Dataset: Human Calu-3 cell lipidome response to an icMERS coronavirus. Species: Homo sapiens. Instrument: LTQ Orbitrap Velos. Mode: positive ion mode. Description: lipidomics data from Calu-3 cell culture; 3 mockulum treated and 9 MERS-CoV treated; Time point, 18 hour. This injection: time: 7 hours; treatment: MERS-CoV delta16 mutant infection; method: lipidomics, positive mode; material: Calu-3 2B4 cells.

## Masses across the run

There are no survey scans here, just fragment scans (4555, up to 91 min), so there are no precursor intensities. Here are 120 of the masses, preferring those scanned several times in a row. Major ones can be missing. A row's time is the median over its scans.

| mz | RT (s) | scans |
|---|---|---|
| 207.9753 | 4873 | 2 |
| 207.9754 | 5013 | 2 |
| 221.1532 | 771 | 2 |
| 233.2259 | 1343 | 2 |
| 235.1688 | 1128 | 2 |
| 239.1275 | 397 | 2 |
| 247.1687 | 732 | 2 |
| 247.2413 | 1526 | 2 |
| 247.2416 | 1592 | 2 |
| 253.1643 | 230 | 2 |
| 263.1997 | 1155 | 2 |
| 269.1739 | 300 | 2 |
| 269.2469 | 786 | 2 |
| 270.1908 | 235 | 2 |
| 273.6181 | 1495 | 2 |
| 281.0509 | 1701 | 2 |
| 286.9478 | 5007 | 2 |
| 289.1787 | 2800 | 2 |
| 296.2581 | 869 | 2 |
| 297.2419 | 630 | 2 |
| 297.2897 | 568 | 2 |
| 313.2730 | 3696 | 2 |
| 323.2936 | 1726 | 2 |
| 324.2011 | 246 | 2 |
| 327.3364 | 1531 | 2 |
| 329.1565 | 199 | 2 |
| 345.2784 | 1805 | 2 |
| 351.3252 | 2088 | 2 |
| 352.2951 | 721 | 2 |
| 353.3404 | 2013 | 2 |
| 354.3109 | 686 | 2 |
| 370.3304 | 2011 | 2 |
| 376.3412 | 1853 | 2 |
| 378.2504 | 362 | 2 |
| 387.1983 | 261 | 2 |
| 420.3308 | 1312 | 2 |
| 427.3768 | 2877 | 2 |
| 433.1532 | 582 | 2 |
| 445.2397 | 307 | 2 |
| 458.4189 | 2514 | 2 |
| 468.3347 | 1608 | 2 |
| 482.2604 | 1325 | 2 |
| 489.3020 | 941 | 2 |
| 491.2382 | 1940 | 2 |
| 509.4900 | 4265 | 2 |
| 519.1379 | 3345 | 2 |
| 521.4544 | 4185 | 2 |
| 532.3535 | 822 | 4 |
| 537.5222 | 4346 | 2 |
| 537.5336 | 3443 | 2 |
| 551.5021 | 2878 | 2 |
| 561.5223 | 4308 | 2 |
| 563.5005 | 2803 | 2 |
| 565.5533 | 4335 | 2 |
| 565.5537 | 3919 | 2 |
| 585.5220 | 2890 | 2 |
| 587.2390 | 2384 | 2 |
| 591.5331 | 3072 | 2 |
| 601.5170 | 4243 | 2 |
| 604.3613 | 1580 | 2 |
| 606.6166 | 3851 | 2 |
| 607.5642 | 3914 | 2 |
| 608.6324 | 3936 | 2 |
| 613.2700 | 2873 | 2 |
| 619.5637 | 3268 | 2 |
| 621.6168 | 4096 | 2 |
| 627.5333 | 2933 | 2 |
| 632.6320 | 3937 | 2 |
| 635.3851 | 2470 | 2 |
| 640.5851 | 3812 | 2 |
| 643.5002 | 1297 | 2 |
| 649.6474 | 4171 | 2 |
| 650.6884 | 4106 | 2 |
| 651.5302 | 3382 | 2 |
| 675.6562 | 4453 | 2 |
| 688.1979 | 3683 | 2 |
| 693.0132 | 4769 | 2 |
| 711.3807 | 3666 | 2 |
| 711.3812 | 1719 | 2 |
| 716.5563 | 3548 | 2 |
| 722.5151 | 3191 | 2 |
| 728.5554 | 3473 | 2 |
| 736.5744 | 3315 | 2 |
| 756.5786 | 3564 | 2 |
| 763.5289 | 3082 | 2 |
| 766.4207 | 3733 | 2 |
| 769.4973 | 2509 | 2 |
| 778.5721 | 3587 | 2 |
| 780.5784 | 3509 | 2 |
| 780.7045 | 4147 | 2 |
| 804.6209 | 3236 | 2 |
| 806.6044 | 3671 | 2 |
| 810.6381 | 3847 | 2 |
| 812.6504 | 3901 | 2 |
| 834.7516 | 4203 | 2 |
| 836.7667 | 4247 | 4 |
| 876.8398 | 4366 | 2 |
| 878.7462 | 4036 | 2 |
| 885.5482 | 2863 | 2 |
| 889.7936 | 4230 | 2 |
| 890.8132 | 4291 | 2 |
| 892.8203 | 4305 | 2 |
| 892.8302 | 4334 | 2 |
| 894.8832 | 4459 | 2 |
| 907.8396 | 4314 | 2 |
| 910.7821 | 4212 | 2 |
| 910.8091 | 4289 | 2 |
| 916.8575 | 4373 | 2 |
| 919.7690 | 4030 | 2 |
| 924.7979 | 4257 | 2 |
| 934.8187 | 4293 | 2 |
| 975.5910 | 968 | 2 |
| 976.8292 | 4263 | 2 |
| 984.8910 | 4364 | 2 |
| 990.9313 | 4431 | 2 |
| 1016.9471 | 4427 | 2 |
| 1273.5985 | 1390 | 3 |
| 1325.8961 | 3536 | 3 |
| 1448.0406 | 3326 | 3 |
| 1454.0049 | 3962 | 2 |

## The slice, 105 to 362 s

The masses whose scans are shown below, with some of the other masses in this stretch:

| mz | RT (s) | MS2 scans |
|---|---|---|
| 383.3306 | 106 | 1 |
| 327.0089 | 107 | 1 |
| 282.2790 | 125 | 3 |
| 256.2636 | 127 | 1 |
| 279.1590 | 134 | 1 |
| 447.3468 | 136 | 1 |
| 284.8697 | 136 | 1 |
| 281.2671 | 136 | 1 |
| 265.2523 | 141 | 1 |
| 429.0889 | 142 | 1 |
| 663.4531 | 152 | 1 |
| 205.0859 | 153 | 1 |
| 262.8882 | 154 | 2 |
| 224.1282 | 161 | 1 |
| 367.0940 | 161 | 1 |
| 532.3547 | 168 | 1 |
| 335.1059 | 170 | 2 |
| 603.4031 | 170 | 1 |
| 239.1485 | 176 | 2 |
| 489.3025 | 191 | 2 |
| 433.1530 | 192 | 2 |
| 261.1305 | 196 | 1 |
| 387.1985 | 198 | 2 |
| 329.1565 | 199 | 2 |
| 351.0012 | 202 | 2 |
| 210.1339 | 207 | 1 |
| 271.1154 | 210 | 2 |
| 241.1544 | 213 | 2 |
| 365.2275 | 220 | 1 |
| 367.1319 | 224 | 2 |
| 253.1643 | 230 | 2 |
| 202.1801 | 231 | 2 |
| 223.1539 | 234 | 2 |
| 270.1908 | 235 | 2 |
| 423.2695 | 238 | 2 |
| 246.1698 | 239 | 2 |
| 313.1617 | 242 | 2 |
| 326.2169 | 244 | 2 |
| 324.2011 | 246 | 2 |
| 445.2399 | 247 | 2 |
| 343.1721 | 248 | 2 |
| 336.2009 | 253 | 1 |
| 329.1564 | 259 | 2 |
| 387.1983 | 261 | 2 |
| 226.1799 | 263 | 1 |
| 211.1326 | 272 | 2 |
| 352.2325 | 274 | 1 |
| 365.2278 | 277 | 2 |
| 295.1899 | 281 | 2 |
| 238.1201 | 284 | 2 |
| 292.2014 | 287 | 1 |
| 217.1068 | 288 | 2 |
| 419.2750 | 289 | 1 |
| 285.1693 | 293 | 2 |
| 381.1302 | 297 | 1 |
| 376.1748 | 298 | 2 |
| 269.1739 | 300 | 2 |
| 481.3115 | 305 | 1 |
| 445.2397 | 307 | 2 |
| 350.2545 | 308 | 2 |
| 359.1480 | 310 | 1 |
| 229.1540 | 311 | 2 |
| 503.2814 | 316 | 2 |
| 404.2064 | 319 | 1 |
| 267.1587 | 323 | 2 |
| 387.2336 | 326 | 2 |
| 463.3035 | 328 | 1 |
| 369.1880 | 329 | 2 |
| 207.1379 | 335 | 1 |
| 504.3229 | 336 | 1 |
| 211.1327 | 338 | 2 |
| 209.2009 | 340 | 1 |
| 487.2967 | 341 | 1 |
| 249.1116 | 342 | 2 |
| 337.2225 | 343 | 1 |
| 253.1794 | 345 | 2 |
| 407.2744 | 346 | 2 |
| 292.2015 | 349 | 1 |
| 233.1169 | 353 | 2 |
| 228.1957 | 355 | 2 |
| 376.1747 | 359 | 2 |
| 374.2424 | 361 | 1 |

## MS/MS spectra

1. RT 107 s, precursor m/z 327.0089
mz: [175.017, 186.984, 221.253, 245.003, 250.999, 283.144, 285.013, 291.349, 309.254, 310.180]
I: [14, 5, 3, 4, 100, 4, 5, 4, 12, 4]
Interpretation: Composition C9H19Cl3O4P+; not identified further. A better scan would help confirm this.

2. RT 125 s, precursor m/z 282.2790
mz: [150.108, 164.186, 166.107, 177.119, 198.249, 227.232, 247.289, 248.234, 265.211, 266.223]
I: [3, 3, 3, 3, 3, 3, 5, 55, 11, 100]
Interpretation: Best ion formula, uncertain: C18H36NO+. Some main peaks are unassigned, so the spectrum may be mixed.

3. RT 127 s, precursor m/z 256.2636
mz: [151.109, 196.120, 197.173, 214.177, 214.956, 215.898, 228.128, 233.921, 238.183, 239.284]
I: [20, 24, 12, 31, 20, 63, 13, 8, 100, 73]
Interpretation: Best ion formula, uncertain: C16H34NO+. A better scan would help confirm this. Some main peaks are unassigned, so the spectrum may be mixed.

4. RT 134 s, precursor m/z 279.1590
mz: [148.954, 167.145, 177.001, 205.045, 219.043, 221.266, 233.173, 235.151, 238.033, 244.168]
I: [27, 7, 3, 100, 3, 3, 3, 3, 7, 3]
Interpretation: Best ion formula, uncertain: C16H23O4+. A better scan would help confirm this. Some main peaks are unassigned, so the spectrum may be mixed.

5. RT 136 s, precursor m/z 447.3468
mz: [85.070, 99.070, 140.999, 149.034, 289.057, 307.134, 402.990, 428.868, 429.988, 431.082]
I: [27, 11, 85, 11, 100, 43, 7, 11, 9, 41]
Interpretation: Best ion formula, uncertain: C28H47O4+. A better scan would help confirm this. Some main peaks are unassigned, so the spectrum may be mixed.

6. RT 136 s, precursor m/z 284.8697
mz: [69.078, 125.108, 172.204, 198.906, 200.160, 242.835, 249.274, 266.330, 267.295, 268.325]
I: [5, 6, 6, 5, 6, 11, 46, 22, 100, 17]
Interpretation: Likely inorganic or metal-containing ion. A better scan would help confirm this.

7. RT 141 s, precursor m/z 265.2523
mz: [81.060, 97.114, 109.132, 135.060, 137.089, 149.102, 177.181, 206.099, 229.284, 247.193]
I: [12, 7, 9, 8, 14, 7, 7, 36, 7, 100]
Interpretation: Best ion formula, uncertain: C18H33O+. A better scan would help confirm this. Some main peaks are unassigned, so the spectrum may be mixed.

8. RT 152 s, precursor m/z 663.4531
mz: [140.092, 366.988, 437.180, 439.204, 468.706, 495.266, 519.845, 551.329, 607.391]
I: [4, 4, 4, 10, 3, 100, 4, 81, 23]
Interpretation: Likely Tris(2,4-di-tert-butylphenyl)phosphate, CC(C)(C)c1ccc(OP(=O)(Oc2ccc(C(C)(C)C)cc2C(C)(C)C)Oc2ccc(C(C)(C)C)cc2C(C)(C)C)c(C(C)(C)C)c1 or a close isomer (C42H63O4P, [M+H]+). Likely class: Organic phosphoric acids and derivatives.
Peak assignments:
439.204 = C26H32O4P+
495.266 = C30H40O4P+
551.329 = C34H48O4P+
607.391 = C38H56O4P+
Chance of each structure for C42H63O4P [M+H]+:
Tris(2,4-di-tert-butylphenyl)phosphate, CC(C)(C)c1ccc(OP(=O)(Oc2ccc(C(C)(C)C)cc2C(C)(C)C)Oc2ccc(C(C)(C)C)cc2C(C)(C)C)c(C(C)(C)C)c1 0.40
tris(3,5-ditert-butylphenyl) phosphate, CC(C)(C)c1cc(OP(=O)(Oc2cc(C(C)(C)C)cc(C(C)(C)C)c2)Oc2cc(C(C)(C)C)cc(C(C)(C)C)c2)cc(C(C)(C)C)c1 0.04
none of these 0.56

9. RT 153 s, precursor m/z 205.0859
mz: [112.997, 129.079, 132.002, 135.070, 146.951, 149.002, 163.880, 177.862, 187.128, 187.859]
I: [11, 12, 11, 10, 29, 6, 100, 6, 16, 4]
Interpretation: Best ion formula, uncertain: C12H13O3+. A better scan would help confirm this. Some main peaks are unassigned, so the spectrum may be mixed.

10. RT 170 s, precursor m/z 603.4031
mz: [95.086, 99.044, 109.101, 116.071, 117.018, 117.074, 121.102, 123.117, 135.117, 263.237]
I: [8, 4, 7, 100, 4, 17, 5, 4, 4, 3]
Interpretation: Small ions: 116.071 C5H10NO2+, 109.101 C8H13+, 95.086 C7H11+.

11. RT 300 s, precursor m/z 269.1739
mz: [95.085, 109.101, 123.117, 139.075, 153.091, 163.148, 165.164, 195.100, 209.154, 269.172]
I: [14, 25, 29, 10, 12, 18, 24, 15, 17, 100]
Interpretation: Mass differences fit C2H4O2 to 209.154, C6H10O4 to 123.117. Small ions: 165.164 C12H21+, 163.148 C12H19+, 123.117 C9H15+, 109.101 C8H13+, 95.085 C7H11+.

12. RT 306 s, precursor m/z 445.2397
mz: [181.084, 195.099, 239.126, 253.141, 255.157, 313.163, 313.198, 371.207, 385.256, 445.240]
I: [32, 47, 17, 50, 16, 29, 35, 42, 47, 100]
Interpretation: Best ion formula, uncertain: C20H38NaO9+.
Peak assignments:
181.084 = C8H14NaO3+
195.099 = C9H16NaO3+
239.126 = C11H20NaO4+
253.141 = C12H22NaO4+
255.157 = C12H24NaO4+
313.163 = C14H26NaO6+
313.198 = C15H30NaO5+
371.207 = C19H31O7+
445.240 = precursor

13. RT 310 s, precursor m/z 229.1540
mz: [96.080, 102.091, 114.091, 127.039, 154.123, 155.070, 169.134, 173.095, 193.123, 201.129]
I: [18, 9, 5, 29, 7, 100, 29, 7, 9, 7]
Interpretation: Composition C11H21N2O3+; not identified further. A better scan would help confirm this.
Peak assignments:
96.080 = C6H10N+
102.091 = C5H12NO+
114.091 = C6H12NO+
127.039 = C6H7O3+
154.123 = C9H16NO+
155.070 = C8H11O3+
169.134 = C9H17N2O+

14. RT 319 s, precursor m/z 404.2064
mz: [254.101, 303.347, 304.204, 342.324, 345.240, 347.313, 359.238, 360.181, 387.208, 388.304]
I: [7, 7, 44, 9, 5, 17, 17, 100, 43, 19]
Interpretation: Best ion formula, uncertain: C22H30NO6+. A better scan would help confirm this.
Peak assignments:
304.204 = C19H28O3+•
360.181 = C20H26NO5+

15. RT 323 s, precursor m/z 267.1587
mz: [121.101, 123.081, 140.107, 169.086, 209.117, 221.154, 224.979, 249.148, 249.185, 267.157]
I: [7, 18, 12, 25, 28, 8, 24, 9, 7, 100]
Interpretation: Mass differences fit H2O to 249.148, CH2O2 to 221.154, C6H10O4 to 121.101. Small ions: 123.081 C8H11O+, 121.101 C9H13+.

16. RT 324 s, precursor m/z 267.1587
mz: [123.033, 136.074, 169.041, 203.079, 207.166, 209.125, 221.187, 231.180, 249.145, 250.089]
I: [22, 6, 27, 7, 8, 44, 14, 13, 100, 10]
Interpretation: Composition C15H23O4+; not identified further. A better scan would help confirm this. Some main peaks are unassigned, so the spectrum may be mixed.

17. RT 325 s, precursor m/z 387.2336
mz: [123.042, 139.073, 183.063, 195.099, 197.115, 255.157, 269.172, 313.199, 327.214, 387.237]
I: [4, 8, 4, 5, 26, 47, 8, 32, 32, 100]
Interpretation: Likely formula C18H36O7 ([M+Na]+, ion C18H36NaO7+).
Peak assignments:
123.042 = C5H8NaO2+
139.073 = C6H12NaO2+
183.063 = C7H12NaO4+
195.099 = C9H16NaO3+
197.115 = C9H18NaO3+
255.157 = C12H24NaO4+
269.172 = C13H26NaO4+
313.199 = C15H30NaO5+
327.214 = C16H32NaO5+
387.237 = precursor

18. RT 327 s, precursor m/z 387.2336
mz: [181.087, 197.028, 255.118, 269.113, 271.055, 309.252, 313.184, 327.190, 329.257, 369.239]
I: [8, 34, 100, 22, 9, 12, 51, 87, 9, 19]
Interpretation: Best ion formula, uncertain: C18H36NaO7+. A better scan would help confirm this. Some main peaks are unassigned, so the spectrum may be mixed.

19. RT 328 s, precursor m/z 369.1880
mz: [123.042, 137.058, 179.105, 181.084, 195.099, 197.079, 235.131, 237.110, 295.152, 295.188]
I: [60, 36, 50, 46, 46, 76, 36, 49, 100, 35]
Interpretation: Likely formula C17H30O7 ([M+Na]+, ion C17H30NaO7+).
Peak assignments:
123.042 = C5H8NaO2+
137.058 = C6H10NaO2+
179.105 = C9H16NaO2+
181.084 = C8H14NaO3+
195.099 = C9H16NaO3+
197.079 = C8H14NaO4+
235.131 = C12H20NaO3+
237.110 = C11H18NaO4+
295.152 = C14H24NaO5+
295.188 = C15H28NaO4+

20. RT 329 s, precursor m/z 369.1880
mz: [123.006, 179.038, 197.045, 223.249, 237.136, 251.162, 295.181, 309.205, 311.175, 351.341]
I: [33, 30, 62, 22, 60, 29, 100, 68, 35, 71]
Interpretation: Best ion formula, uncertain: C17H30NaO7+. A better scan would help confirm this. Some main peaks are unassigned, so the spectrum may be mixed.

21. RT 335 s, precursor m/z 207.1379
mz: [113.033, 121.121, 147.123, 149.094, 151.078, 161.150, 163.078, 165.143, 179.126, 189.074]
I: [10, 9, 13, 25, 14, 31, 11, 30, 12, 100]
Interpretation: Composition C13H19O2+; not identified further. A better scan would help confirm this. Some main peaks are unassigned, so the spectrum may be mixed.

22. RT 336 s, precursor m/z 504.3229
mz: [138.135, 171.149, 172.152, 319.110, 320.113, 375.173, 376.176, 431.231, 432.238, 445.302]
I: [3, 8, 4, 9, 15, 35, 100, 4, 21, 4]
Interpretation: Best ion formula, uncertain: C29H47NO4P+. This ion alone may not settle the call. Some main peaks are unassigned, so the spectrum may be mixed.

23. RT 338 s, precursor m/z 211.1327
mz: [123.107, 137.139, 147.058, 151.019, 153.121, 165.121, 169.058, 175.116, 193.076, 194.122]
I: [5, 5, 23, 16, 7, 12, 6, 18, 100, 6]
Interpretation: Composition C12H19O3+; not identified further. A better scan would help confirm this. Some main peaks are unassigned, so the spectrum may be mixed.

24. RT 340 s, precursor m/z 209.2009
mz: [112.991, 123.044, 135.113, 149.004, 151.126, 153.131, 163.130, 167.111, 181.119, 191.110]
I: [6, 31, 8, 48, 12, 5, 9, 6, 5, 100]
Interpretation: Unknown.

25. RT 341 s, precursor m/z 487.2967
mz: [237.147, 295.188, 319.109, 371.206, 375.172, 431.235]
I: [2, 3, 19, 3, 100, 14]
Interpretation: Tentatively CC(C)(C)c1cc2c(c(C(C)(C)C)c1)OP(=O)(O)Oc1c(cc(C(C)(C)C)cc1C(C)(C)C)C2 (C29H43O4P, [M+H]+). Likely class: Organic phosphoric acids and derivatives.
Peak assignments:
319.109 = C17H20O4P+
375.172 = C21H28O4P+
431.235 = C25H36O4P+
Chance of each structure for C29H43O4P [M+H]+:
CC(C)(C)c1cc2c(c(C(C)(C)C)c1)OP(=O)(O)Oc1c(cc(C(C)(C)C)cc1C(C)(C)C)C2 0.52
none of these 0.48

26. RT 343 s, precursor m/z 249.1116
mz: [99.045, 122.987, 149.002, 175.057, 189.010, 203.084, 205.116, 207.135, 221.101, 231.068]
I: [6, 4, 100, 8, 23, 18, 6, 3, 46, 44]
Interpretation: Composition C14H17O4+; not identified further. A better scan would help confirm this. Some main peaks are unassigned, so the spectrum may be mixed.

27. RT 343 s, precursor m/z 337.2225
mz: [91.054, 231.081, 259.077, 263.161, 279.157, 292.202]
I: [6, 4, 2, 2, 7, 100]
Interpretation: Formula only (level 4): C17H28N4O3, [M+H]+.
Peak assignments:
91.054 = C7H7+
292.202 = C16H26N3O2+

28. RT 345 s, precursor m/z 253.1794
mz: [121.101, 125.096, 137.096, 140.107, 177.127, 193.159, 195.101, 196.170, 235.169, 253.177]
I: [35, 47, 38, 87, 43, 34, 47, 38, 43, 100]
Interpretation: Likely formula C15H24O3 ([M+H]+, ion C15H25O3+).
Peak assignments:
121.101 = C9H13+
125.096 = C8H13O+
137.096 = C9H13O+
177.127 = C12H17O+
193.159 = C13H21O+
235.169 = C15H23O2+

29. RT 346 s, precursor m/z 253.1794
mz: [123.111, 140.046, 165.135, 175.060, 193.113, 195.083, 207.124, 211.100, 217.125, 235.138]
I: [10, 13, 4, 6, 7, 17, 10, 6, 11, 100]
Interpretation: Composition C15H25O3+; not identified further. A better scan would help confirm this. Some main peaks are unassigned, so the spectrum may be mixed.

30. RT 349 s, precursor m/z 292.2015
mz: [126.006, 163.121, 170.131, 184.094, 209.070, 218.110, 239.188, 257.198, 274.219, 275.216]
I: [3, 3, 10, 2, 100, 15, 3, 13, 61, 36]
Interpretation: Best ion formula, uncertain: C16H26N3O2+. A better scan would help confirm this. Some main peaks are unassigned, so the spectrum may be mixed.

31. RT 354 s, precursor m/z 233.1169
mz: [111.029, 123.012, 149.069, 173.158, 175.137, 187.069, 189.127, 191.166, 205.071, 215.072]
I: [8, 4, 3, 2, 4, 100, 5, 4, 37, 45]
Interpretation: Composition C14H17O3+; not identified further. A better scan would help confirm this. Some main peaks are unassigned, so the spectrum may be mixed.

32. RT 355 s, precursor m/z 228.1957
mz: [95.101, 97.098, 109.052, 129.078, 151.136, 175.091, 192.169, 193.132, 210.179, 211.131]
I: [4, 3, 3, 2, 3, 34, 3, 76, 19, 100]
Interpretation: Best ion formula, uncertain: C13H26NO2+. A better scan would help confirm this. Some main peaks are unassigned, so the spectrum may be mixed.

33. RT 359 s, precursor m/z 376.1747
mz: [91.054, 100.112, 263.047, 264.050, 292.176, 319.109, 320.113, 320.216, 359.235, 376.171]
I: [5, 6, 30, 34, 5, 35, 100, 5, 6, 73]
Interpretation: Best ion formula, uncertain: C20H26NO6+. A better scan would help confirm this.
Peak assignments:
91.054 = C7H7+
100.112 = C6H14N+
264.050 = C12H10NO6+
320.113 = C16H18NO6+

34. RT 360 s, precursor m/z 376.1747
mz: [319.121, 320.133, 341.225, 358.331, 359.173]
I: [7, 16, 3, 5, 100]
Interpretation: Best ion formula, uncertain: C20H26NO6+. A better scan would help confirm this.
Peak assignments:
359.173 = C20H25NO5+•

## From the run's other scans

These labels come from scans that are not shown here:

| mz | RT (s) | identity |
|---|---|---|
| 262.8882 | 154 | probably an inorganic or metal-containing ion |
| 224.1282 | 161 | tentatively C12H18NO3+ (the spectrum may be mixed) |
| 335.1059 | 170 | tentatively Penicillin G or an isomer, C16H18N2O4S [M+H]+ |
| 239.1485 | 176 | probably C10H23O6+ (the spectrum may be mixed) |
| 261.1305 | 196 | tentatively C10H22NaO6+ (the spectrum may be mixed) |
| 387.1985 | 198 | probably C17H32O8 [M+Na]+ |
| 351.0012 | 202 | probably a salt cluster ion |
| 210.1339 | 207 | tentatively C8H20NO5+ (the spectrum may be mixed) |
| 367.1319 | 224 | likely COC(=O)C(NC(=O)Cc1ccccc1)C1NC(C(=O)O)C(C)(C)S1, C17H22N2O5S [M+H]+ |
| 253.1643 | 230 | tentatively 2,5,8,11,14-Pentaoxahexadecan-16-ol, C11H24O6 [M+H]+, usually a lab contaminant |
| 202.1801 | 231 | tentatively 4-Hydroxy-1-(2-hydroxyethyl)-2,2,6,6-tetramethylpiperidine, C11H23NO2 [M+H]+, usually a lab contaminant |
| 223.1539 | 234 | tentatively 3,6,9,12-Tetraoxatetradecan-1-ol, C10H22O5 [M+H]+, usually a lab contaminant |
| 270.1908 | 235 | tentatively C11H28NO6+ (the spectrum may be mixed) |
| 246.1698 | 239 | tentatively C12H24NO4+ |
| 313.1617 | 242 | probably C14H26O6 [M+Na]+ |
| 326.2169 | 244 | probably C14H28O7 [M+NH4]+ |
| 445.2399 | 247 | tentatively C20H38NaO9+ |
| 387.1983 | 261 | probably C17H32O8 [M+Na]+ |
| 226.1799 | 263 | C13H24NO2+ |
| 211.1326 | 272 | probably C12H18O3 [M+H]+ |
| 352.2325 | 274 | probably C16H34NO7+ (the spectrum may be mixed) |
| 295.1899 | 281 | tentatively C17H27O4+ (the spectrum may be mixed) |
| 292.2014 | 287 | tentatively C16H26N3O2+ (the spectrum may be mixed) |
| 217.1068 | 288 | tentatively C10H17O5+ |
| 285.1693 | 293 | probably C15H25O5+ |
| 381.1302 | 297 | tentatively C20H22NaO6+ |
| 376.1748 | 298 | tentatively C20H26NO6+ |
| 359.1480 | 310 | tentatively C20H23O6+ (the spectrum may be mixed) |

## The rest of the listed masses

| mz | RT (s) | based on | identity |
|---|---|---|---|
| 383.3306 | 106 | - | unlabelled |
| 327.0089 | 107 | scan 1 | probably C9H19Cl3O4P+ |
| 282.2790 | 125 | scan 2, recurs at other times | tentatively C18H36NO+ (the spectrum may be mixed) (perhaps background, or a peak's tail) |
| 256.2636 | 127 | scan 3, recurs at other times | tentatively C16H34NO+ (the spectrum may be mixed) (perhaps background, or a peak's tail) |
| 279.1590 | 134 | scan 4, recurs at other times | tentatively C16H23O4+ (the spectrum may be mixed) (perhaps background, or a peak's tail) |
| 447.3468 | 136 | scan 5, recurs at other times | tentatively C28H47O4+ (the spectrum may be mixed) (perhaps background, or a peak's tail) |
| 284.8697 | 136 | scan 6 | probably an inorganic or metal-containing ion |
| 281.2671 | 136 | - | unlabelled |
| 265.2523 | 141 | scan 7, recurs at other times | tentatively C18H33O+ (the spectrum may be mixed) (perhaps background, or a peak's tail) |
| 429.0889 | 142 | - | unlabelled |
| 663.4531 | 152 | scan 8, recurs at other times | likely Tris(2,4-di-tert-butylphenyl)phosphate or an isomer, C42H63O4P [M+H]+, usually a lab contaminant (perhaps background, or a peak's tail) |
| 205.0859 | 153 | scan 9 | tentatively C12H13O3+ (the spectrum may be mixed) |
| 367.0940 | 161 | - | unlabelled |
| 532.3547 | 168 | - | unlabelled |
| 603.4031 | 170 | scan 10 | unlabelled |
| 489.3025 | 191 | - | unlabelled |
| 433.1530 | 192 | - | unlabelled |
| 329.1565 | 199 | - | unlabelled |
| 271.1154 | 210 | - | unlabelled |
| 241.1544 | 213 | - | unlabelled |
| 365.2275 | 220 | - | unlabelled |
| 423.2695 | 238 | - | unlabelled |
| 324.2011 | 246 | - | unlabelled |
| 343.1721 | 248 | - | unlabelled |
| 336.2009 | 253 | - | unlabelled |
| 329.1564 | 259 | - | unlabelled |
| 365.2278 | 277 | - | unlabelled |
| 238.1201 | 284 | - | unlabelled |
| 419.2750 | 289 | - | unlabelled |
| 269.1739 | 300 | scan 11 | unlabelled |
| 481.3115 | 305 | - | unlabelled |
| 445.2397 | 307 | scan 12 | tentatively C20H38NaO9+ |
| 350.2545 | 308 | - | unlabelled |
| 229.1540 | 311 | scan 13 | probably C11H21N2O3+ |
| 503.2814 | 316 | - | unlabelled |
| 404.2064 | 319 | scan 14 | tentatively C22H30NO6+ |
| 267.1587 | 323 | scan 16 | probably C15H23O4+ (the spectrum may be mixed) |
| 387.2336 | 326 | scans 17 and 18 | probably C18H36O7 [M+Na]+ |
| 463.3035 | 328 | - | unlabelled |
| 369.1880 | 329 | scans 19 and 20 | probably C17H30O7 [M+Na]+ |
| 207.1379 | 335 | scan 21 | probably C13H19O2+ (the spectrum may be mixed) |
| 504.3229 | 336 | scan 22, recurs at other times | tentatively C29H47NO4P+ (the spectrum may be mixed) (perhaps background, or a peak's tail) |
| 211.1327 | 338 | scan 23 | probably C12H19O3+ (the spectrum may be mixed) |
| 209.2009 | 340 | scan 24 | unlabelled |
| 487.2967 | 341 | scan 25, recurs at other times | tentatively CC(C)(C)c1cc2c(c(C(C)(C)C)c1)OP(=O)(O)Oc1c(cc(C(C)(C)C)cc1C(C)(C)C)C2, C29H43O4P [M+H]+, usually a lab contaminant (perhaps background, or a peak's tail) |
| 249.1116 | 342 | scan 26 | probably C14H17O4+ (the spectrum may be mixed) |
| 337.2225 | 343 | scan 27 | probably C17H28N4O3 [M+H]+ |
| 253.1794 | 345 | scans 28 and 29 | probably C15H24O3 [M+H]+ |
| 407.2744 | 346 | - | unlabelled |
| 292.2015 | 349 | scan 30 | tentatively C16H26N3O2+ (the spectrum may be mixed) |
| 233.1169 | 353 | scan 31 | probably C14H17O3+ (the spectrum may be mixed) |
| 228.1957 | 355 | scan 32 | tentatively C13H26NO2+ (the spectrum may be mixed) |
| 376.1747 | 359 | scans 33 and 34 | tentatively C20H26NO6+ |
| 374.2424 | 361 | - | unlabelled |